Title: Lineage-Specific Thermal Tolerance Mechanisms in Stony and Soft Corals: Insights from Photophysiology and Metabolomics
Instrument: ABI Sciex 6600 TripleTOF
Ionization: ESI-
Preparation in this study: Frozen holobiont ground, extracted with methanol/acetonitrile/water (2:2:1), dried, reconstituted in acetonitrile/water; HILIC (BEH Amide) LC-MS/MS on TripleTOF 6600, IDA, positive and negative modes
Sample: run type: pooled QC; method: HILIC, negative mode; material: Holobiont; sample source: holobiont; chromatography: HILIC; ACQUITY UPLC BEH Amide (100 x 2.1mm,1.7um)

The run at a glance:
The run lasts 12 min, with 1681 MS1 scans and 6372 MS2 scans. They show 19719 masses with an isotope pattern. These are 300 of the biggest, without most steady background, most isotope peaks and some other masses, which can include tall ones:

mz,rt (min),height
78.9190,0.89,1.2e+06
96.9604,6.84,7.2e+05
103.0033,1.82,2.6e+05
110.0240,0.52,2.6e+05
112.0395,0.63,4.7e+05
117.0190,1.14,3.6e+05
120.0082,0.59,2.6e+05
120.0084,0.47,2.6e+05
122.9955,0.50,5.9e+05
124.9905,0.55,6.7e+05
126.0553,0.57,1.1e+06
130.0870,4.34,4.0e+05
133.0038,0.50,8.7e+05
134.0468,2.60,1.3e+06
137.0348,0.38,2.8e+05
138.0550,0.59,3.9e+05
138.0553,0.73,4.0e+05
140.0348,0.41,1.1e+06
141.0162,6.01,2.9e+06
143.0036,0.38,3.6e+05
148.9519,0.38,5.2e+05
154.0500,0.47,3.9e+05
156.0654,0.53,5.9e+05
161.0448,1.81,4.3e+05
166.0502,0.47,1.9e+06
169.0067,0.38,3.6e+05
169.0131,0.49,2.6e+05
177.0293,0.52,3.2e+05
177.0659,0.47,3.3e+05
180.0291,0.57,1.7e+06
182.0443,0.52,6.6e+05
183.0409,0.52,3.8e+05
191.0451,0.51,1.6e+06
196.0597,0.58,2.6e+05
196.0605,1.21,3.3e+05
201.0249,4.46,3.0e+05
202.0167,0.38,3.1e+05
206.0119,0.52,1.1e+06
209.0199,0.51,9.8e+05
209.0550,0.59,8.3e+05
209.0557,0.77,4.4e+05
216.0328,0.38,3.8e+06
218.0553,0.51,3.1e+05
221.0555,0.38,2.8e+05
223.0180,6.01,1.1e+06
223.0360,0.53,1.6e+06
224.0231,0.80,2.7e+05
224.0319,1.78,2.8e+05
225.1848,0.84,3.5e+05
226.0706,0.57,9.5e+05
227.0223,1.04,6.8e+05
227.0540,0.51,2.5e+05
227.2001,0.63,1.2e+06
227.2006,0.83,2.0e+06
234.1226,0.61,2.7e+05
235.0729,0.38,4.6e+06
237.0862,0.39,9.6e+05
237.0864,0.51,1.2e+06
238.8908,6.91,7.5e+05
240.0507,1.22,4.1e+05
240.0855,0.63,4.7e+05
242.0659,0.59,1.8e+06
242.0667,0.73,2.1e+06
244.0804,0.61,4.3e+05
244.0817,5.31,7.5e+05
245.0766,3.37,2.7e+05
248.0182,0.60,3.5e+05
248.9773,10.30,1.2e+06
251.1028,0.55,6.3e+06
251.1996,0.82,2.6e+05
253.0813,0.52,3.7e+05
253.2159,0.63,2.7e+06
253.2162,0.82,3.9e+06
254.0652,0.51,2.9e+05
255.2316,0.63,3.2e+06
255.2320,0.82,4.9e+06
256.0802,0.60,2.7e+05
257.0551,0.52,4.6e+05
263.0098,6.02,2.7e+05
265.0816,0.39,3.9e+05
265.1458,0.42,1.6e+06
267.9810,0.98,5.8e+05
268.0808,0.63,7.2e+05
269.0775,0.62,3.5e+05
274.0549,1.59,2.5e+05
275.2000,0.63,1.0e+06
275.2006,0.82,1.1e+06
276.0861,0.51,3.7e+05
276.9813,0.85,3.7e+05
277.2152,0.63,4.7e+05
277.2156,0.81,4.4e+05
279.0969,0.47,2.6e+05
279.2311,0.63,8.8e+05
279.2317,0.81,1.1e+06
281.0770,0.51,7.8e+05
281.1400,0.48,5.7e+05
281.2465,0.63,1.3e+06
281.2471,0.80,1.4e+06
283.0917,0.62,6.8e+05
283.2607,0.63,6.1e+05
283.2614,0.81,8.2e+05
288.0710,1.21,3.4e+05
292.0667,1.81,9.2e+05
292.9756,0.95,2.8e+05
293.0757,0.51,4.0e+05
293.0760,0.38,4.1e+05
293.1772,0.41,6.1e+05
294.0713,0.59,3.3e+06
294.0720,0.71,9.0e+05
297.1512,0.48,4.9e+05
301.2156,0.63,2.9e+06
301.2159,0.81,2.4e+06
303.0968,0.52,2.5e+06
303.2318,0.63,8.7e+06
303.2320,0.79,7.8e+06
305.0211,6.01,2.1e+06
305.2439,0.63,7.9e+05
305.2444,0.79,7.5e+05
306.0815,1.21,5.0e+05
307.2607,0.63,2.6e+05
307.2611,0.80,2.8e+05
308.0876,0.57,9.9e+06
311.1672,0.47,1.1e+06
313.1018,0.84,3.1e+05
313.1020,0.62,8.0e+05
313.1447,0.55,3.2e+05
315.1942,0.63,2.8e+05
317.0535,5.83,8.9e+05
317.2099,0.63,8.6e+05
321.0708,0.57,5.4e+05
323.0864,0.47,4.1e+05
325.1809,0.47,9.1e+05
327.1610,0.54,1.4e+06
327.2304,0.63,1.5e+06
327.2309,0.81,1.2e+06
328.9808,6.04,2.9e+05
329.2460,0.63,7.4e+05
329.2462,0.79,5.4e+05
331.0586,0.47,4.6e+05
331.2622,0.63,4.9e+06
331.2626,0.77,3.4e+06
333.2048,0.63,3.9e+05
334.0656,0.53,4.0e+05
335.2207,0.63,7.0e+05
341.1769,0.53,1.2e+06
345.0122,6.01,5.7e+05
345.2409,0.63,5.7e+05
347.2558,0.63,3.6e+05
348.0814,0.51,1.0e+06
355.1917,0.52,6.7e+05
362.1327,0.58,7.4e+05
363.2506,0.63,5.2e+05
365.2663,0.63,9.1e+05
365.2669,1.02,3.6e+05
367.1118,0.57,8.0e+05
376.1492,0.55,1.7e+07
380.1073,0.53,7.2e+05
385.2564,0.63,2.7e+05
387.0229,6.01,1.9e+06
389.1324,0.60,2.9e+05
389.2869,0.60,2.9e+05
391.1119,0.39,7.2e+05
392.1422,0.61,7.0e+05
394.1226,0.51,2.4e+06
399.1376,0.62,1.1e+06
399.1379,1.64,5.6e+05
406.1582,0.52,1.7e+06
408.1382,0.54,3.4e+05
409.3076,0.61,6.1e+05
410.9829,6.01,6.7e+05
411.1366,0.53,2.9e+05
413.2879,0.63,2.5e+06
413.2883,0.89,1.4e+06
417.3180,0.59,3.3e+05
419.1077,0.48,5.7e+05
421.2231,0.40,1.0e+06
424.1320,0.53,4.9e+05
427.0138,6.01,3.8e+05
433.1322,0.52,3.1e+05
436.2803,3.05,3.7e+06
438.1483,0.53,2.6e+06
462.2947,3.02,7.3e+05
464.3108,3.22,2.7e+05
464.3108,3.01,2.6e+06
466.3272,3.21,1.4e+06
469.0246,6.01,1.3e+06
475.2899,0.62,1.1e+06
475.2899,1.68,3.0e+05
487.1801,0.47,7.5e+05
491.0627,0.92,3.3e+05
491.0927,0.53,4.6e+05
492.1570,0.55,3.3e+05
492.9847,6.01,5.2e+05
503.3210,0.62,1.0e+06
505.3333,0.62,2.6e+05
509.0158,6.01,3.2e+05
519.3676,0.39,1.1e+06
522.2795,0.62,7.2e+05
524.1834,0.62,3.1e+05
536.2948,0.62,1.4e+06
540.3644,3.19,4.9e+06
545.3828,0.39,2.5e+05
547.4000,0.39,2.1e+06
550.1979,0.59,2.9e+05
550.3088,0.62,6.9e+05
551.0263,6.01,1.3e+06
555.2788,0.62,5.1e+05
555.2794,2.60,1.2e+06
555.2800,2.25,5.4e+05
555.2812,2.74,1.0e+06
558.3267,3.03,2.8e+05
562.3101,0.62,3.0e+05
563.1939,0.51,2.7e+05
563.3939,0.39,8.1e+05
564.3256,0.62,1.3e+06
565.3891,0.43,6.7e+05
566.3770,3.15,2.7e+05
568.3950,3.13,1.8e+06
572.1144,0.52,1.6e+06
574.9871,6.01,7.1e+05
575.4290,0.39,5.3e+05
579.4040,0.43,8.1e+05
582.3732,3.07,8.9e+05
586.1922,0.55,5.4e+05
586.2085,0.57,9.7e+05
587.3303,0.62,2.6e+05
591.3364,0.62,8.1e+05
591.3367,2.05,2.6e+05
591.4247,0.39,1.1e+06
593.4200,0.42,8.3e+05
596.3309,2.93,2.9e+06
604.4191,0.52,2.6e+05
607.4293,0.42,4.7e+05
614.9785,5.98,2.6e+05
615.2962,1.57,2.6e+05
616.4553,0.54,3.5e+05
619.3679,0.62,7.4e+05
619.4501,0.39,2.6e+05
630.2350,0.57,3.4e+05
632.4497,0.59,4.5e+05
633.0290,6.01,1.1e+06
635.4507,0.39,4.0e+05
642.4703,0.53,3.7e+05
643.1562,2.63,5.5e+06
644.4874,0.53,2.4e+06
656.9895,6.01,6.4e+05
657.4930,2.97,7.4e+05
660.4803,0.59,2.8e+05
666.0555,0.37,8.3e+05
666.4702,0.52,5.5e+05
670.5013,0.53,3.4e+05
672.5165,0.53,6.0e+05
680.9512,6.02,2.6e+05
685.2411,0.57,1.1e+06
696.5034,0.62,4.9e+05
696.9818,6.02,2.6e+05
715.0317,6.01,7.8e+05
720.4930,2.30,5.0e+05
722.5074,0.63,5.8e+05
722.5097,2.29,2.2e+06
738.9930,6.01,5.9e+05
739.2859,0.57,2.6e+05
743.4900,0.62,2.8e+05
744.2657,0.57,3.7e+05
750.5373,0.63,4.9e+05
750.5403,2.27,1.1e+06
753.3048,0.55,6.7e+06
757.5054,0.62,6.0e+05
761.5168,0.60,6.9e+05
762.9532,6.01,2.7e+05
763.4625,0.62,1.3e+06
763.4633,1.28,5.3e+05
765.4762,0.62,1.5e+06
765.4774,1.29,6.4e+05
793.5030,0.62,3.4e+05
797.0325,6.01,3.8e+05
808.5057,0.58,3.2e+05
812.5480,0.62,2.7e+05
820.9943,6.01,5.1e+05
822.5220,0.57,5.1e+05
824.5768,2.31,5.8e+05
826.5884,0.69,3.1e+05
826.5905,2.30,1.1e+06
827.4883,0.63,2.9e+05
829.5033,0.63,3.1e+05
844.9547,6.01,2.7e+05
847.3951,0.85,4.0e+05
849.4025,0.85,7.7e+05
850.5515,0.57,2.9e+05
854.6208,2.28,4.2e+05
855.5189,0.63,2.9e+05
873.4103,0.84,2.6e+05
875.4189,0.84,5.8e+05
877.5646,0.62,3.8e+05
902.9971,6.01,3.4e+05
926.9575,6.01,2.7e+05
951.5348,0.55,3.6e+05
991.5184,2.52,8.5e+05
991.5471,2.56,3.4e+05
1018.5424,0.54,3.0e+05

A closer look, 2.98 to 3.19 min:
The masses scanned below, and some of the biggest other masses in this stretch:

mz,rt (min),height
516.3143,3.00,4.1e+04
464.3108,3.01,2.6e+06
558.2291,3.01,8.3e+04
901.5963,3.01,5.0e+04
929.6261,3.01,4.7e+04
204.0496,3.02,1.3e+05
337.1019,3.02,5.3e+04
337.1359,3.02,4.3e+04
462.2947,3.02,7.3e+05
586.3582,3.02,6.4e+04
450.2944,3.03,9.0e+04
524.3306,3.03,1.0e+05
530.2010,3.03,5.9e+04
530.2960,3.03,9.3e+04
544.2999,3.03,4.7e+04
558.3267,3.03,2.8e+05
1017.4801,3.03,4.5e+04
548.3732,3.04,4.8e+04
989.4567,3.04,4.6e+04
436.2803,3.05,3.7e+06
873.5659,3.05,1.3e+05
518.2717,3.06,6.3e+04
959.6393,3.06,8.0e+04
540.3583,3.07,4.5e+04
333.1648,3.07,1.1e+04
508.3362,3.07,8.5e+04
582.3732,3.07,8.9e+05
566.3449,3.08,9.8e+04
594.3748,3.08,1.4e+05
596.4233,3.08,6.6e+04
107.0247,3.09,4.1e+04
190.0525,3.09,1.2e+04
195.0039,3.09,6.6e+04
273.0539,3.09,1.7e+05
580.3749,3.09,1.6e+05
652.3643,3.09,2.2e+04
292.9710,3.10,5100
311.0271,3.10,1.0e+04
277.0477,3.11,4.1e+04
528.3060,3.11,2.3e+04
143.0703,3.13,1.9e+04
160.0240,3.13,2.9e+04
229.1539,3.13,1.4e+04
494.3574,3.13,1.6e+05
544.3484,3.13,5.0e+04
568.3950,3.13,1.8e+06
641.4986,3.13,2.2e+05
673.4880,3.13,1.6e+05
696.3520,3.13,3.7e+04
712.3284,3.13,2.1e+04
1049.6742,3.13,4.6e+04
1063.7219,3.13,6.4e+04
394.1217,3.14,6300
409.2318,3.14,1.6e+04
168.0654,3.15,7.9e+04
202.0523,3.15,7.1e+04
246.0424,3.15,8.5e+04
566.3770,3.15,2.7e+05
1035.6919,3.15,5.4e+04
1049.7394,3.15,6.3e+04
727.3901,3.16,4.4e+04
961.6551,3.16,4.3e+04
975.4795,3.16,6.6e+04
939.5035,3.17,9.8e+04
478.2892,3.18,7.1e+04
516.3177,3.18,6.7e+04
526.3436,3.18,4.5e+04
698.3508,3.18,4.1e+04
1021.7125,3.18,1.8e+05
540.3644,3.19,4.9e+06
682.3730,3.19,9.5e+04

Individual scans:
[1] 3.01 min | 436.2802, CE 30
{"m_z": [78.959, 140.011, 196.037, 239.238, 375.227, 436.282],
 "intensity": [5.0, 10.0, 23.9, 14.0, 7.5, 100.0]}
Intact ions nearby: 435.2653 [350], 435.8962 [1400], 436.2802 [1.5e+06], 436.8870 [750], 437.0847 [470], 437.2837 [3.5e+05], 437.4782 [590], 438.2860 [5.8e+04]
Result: The ion is C21H43NO6P-.
Fragment ions:
436.282 C21H43NO6P- (precursor)
375.227 C19H36O5P-
239.238 C16H31O-
196.037 C5H11NO5P-
140.011 C2H7NO4P-
78.959 O3P-

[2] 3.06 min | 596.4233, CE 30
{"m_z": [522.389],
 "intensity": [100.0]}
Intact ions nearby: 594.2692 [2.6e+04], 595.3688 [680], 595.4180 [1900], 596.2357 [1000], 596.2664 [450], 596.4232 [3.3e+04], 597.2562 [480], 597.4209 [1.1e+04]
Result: Tentative composition C30H63NO8P-.
Candidates for C28H60NO6P [M+CH3COO]-, with the chance of each:
CCCCCCCCCCCCCCCCCCOCC(COP(=O)([O-])OCC[N+](C)(C)C)OCC 23%
CC(C)CCCC(C)CCCC(C)CCCC(C)CCC(OP(=O)([O-])OCC[N+](C)(C)C)C(O)CO 8%
none of these 69%
Fragment ions:
522.389 C27H57NO6P-

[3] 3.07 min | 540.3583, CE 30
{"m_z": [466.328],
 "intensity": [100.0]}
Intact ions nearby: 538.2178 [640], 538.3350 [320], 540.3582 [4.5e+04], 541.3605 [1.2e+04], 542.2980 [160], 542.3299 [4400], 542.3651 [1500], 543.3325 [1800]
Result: Tentative composition C26H55NO8P-.
Fragment ions:
466.328 C23H49NO6P-

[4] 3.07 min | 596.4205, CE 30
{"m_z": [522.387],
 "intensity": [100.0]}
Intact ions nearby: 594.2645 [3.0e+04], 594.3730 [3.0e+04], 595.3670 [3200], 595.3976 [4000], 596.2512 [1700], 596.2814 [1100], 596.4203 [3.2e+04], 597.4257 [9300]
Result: Tentative composition C30H63NO8P-.
Candidates for C28H60NO6P [M+CH3COO]-, with the chance of each:
CCCCCCCCCCCCCCCCCCOCC(COP(=O)([O-])OCC[N+](C)(C)C)OCC 23%
CC(C)CCCC(C)CCCC(C)CCCC(C)CCC(OP(=O)([O-])OCC[N+](C)(C)C)C(O)CO 8%
none of these 69%
Fragment ions:
522.387 C27H57NO6P-

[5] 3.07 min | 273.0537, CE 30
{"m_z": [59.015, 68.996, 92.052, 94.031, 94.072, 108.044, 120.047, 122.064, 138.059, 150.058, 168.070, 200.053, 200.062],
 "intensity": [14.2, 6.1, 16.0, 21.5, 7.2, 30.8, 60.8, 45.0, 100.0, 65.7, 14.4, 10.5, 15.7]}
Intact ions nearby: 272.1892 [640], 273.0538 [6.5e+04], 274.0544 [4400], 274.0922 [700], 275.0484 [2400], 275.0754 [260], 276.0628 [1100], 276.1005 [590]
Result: Formula candidates: C10H13N2O5S-, score 0.75. The first would be C10H14N2O5S as [M-H]-. Under C10H13N2O5S-: peaks explained: 108.044 C6H6NO-, 94.031 C5H4NO-, 92.052 C6H6N-, 68.996 C3HO2-, 59.015 C2H3O2-. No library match.

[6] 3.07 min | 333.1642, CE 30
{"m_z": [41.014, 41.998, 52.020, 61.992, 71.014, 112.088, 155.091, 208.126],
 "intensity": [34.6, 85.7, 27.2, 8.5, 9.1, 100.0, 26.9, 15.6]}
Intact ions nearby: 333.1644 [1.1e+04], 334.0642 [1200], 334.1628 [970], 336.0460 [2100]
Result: Low-mass fragments fit 71.014 C3H3O2-, 52.020 C3H2N-. Formula candidates: C18H25N2O2S-, score 0.36. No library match.

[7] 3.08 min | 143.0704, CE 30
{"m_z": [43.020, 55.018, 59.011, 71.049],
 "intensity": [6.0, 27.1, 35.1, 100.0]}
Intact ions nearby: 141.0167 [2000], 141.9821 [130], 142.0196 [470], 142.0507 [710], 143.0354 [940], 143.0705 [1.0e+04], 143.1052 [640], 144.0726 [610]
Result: The ion is C7H11O3-.
Fragment ions:
71.049 C4H7O-
55.018 C3H3O-
43.020 C2H3O-

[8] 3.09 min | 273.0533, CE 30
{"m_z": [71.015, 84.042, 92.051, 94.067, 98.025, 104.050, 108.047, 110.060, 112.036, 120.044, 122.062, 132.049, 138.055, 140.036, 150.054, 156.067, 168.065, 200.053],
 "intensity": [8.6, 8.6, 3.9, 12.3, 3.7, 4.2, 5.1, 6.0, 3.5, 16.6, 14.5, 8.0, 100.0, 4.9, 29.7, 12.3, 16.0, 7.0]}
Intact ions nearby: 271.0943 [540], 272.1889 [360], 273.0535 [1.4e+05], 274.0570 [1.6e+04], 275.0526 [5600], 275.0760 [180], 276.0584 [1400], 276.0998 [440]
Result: Formula candidates: C10H13N2O5S-, score 0.67. The first would be C10H14N2O5S as [M-H]-. Under C10H13N2O5S-: fragment formulas: 168.065 C8H10NO3-, 156.067 C7H10NO3-, 150.054 C8H8NO2-, 140.036 C6H6NO3-, 138.055 C7H8NO2-, 132.049 C5H10NOS-, 122.062 C7H8NO-, 120.044 C7H6NO-, 110.060 C6H8NO-, 104.050 C7H6N-, 94.067 C6H8N-, 71.015 C3H3O2-. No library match.

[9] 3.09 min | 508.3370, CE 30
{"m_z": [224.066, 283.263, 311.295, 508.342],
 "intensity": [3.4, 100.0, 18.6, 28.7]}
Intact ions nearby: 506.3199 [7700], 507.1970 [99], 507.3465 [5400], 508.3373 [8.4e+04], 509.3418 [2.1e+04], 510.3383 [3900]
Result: Tentatively the lipid LPE 20:0 (C25H52NO7P, [M-H]-).
Fragment ions:
508.342 C25H51NO7P- (precursor)
311.295 C20H39O2-
283.263 C18H35O2-

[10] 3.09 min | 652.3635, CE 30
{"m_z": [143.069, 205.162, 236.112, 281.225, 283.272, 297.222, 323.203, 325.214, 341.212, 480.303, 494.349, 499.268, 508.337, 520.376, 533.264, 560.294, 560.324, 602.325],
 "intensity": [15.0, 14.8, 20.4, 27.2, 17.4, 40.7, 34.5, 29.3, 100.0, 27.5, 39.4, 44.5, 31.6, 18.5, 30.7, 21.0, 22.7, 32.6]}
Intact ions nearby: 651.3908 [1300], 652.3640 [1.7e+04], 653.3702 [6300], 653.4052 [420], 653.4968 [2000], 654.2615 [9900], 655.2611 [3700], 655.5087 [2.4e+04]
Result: Formula candidates: C41H50NO6-, score 0.46. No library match.

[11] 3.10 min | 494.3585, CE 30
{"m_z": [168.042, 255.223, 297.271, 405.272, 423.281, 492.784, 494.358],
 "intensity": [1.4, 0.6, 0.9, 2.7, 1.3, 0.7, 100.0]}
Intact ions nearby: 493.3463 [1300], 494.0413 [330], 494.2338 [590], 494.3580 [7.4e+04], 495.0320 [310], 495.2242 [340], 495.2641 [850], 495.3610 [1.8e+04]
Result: Tentative composition C25H53NO6P-. Possibly formed in the source.
Fragment ions:
494.358 C25H53NO6P- (precursor)
405.272 C21H42O5P-
168.042 C4H11NO4P-

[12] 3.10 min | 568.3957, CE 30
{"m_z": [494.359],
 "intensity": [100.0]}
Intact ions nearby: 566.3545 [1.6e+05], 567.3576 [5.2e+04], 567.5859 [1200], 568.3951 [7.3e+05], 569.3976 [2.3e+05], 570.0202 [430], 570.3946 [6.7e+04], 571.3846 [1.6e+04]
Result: C28H59NO8P-; most likely C26H56NO6P as [M+CH3COO]-. No structure assigned. Likely class: Glycerophospholipids. This scan alone may not settle the call.
Fragment ions:
494.359 C25H53NO6P-

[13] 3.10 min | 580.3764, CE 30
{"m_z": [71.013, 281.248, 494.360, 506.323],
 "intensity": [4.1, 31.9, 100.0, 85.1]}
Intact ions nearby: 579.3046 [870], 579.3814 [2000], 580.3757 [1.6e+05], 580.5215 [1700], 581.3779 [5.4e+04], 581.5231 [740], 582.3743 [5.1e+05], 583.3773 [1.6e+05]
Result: Formula candidates: C32H55NO6P-, score 0.70. The first would be C32H56NO6P as [M-H]-. Under C32H55NO6P-: fragment formulas: 281.248 C18H33O2-, 71.013 C3H3O2-. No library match.

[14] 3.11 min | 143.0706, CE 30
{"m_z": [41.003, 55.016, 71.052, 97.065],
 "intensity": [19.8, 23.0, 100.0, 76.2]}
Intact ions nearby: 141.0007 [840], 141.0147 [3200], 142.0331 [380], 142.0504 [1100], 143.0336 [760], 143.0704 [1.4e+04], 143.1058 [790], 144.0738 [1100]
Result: The ion is C7H11O3-. This scan alone may not settle the call.
Fragment ions:
97.065 C6H9O-
71.052 C4H7O-
41.003 C2HO-

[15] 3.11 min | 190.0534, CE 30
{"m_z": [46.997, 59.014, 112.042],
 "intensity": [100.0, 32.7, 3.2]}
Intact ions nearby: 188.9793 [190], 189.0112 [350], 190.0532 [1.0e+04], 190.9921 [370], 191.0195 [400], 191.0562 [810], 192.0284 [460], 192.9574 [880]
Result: Tentatively N-acetyl-dl-methionine, CSCCC(NC(C)=O)C(=O)O (C7H13NO3S, [M-H]-).
Candidates for C7H13NO3S [M-H]-, with the chance of each:
N-acetyl-dl-methionine, CSCCC(NC(C)=O)C(=O)O 67%
none of these 33%
Fragment ions:
59.014 C2H3O2-
46.997 CH3S-

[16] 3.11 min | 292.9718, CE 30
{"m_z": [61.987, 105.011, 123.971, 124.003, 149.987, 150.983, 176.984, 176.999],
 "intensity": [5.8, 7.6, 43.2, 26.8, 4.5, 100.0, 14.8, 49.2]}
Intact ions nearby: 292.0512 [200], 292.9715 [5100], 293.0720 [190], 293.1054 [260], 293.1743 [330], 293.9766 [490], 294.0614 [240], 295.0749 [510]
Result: Reads as inorganic or metal-containing ion.

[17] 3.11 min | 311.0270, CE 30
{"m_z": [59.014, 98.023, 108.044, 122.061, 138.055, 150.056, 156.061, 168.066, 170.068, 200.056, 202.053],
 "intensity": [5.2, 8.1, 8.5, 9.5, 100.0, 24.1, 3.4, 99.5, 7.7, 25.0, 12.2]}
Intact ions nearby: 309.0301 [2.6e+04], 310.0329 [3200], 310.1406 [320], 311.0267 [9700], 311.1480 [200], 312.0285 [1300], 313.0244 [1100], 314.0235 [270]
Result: Formula candidates: C11H11N4O3S2-, score 0.70. The first would be C11H12N4O3S2 as [M-H]-. Under C11H11N4O3S2-: assigned ions: 150.056 C8H8NO2-, 138.055 C7H8NO2-, 122.061 C7H8NO-, 59.014 C2H3O2-. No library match.

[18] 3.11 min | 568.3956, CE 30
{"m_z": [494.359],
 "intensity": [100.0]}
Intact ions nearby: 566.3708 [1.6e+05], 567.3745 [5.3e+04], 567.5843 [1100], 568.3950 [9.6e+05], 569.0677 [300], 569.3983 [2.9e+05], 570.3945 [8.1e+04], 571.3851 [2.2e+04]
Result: C28H59NO8P-; most likely C26H56NO6P as [M+CH3COO]-. No structure assigned.
Fragment ions:
494.359 C25H53NO6P-

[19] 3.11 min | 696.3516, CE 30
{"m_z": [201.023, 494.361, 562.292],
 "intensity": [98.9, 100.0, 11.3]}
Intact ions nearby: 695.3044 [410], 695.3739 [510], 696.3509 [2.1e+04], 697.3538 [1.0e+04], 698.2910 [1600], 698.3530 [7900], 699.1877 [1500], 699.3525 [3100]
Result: Formula candidates: C42H50NO8-, score 0.31. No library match.

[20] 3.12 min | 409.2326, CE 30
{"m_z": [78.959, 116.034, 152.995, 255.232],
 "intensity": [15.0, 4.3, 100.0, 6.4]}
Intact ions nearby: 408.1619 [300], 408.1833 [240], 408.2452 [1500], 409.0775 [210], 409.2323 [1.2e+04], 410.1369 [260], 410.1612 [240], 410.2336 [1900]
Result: Likely the lipid LPA 16:0 (C19H39O7P, [M-H]-).
Fragment ions:
255.232 C16H31O2-
152.995 C3H6O5P-
78.959 O3P-

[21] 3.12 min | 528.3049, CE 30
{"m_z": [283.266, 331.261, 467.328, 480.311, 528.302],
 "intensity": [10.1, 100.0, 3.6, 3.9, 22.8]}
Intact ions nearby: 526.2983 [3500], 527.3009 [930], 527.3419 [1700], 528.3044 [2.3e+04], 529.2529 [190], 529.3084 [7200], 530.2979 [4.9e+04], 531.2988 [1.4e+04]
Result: Lipid: LPE 22:4 (C27H48NO7P, [M-H]-). Double-bond position and branching are not determined.
Fragment ions:
331.261 C22H35O2-
283.266 C18H35O2-

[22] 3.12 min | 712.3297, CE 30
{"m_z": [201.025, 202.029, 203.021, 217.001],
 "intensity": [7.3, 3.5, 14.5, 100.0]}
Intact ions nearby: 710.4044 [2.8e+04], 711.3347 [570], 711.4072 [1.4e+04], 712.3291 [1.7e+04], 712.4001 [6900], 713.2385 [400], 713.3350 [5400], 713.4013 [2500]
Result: Formula candidates: C45H46NO7-, score 0.22; C38H50NO12-, score 0.17. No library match.

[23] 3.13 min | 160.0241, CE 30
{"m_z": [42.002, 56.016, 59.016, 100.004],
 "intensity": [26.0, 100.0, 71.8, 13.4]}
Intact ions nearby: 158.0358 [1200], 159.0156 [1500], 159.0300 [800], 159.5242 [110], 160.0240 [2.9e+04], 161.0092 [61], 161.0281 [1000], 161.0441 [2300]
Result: Tentative composition C5H6NO5-. Some main peaks are unassigned, so the spectrum may be mixed.

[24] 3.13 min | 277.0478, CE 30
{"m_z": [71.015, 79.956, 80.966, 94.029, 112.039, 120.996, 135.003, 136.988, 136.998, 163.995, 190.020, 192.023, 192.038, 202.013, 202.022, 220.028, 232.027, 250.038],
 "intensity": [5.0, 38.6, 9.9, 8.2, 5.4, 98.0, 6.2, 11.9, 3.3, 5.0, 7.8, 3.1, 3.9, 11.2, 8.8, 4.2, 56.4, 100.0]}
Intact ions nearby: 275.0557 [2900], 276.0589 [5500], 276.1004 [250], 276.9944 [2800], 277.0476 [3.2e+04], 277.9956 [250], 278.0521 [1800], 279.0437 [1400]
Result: Tentative composition C9H13N2O6S-.
Fragment ions:
250.038 C8H12NO6S-
232.027 C8H10NO5S-
220.028 C7H10NO5S-
120.996 C3H5O3S-
112.039 C5H6NO2-
94.029 C5H4NO-
80.966 HO3S-
71.015 C3H3O2-

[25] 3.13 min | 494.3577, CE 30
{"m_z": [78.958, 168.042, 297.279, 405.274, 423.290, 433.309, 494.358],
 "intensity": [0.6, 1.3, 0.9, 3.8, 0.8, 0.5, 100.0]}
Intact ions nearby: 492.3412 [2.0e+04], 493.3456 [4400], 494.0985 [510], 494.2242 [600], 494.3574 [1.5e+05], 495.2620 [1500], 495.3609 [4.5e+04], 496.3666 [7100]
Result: Comes out with scan 12, which has this ion among its fragments, so it may be a piece broken off in the ion source. From this scan alone: Tentative composition C25H53NO6P-.
Candidates for C25H54NO6P [M-H]-, with the chance of each:
CCCCCCCCCCCCCCCCCCOCC(O)COP(=O)(O)OCCN(C)C 15%
none of these 85%
Fragment ions:
494.358 C25H53NO6P- (precursor)
433.309 C23H46O5P-
405.274 C21H42O5P-
297.279 C19H37O2-
168.042 C4H11NO4P-
78.958 O3P-

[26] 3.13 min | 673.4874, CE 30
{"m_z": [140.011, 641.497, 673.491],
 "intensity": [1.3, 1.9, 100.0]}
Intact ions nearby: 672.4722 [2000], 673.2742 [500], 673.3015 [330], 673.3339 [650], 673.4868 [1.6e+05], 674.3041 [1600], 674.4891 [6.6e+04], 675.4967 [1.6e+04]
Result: Tentative composition C36H70N2O7P-.

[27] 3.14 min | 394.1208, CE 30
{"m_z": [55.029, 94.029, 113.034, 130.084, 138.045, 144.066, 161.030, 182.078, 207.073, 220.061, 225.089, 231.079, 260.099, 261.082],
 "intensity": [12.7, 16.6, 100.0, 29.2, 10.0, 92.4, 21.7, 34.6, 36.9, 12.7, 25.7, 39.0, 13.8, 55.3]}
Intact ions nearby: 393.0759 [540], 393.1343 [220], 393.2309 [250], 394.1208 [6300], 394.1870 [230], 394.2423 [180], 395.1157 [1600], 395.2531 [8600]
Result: Low-mass fragments fit 113.034 C4H5N2O2-, 55.029 C2H3N2-. No confident formula. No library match.

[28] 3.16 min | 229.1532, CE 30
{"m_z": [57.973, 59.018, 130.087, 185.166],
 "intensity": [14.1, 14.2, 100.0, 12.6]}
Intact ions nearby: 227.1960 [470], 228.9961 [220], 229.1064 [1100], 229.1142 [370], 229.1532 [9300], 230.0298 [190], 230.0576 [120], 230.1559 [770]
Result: C11H21N2O3-; most likely C11H22N2O3 as [M-H]-. No structure assigned. Likely class: Carboxylic acids and derivatives. This scan alone may not settle the call.
Candidates for C11H22N2O3 [M-H]-, with the chance of each:
Valylleucine, CC(C)CC(NC(=O)C(N)C(C)C)C(=O)O 17%
ValylIsoleucine, CCC(C)C(NC(=O)C(N)C(C)C)C(=O)O 9%
none of these 74%
Fragment ions:
185.166 C10H21N2O-
130.087 C6H12NO2-

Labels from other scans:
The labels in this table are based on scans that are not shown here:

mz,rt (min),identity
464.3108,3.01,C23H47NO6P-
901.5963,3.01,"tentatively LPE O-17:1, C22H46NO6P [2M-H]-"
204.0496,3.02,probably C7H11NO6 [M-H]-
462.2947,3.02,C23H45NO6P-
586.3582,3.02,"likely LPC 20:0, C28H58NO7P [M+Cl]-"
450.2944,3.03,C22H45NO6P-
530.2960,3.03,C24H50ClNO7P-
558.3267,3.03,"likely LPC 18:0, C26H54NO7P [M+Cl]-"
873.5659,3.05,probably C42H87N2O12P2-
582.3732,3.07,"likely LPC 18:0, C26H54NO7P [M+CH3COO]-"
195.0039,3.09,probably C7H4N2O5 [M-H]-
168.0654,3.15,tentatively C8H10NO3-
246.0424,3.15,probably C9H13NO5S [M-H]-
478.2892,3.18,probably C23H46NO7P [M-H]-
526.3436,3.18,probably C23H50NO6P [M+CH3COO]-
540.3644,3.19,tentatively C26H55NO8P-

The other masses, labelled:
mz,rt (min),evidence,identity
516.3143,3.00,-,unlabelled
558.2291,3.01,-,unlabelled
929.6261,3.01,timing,probably [2M-H]- of the molecule that gives 464.3108 (C23H48NO6P)
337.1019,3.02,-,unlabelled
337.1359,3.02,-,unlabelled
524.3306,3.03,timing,probably [M+CH3COO]- of the molecule that gives 464.3108 (C23H48NO6P)
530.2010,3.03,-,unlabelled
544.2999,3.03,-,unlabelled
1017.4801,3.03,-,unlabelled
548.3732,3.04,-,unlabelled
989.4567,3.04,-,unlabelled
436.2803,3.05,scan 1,C21H43NO6P-
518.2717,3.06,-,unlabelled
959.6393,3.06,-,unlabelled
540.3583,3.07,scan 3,tentatively C26H55NO8P-
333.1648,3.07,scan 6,unlabelled
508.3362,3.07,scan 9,"tentatively LPE 20:0, C25H52NO7P [M-H]-"
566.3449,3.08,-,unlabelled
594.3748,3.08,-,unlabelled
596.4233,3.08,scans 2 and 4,tentatively C30H63NO8P-
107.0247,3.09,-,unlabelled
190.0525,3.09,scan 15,"tentatively N-acetyl-dl-methionine, C7H13NO3S [M-H]-"
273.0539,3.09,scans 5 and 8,unlabelled
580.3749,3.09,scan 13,unlabelled
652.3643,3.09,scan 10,unlabelled
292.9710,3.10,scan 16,probably an inorganic or metal-containing ion
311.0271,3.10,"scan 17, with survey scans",probably an isotope peak of 309.0296
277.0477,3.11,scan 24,tentatively C9H13N2O6S-
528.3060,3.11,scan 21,"LPE 22:4, C27H48NO7P [M-H]-"
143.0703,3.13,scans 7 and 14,C7H11O3-
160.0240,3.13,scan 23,tentatively C5H6NO5- (the spectrum may be mixed)
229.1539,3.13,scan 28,probably C11H22N2O3 [M-H]-
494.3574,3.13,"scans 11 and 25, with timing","C25H53NO6P-, probably an in-source fragment of the molecule that gives 568.3950 (C26H56NO6P)"
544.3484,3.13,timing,probably [M+Cl]- of the molecule that gives 568.3950 (C26H56NO6P)
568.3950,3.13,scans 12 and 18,probably C26H56NO6P [M+CH3COO]-
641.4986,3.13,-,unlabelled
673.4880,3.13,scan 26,tentatively C36H70N2O7P-
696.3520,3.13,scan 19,unlabelled
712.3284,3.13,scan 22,unlabelled
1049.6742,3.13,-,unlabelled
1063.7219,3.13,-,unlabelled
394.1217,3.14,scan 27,unlabelled
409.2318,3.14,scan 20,"likely LPA 16:0, C19H39O7P [M-H]-"
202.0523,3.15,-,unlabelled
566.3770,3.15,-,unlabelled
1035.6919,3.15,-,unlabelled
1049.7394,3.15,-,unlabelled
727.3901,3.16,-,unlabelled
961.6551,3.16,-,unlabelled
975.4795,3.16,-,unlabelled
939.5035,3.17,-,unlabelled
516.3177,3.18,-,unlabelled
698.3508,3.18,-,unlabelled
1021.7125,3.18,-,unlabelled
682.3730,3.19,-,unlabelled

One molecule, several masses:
- At 3.01 min, 3 masses probably come from one molecule, C23H48NO6P: 464.3108 [M-H]-, 524.3306 [M+CH3COO]- and 929.6261 [2M-H]-.
- At 3.13 min, 3 masses probably come from one molecule, C26H56NO6P: 568.3950 [M+CH3COO]-, 544.3484 [M+Cl]- and 494.3574 fragment.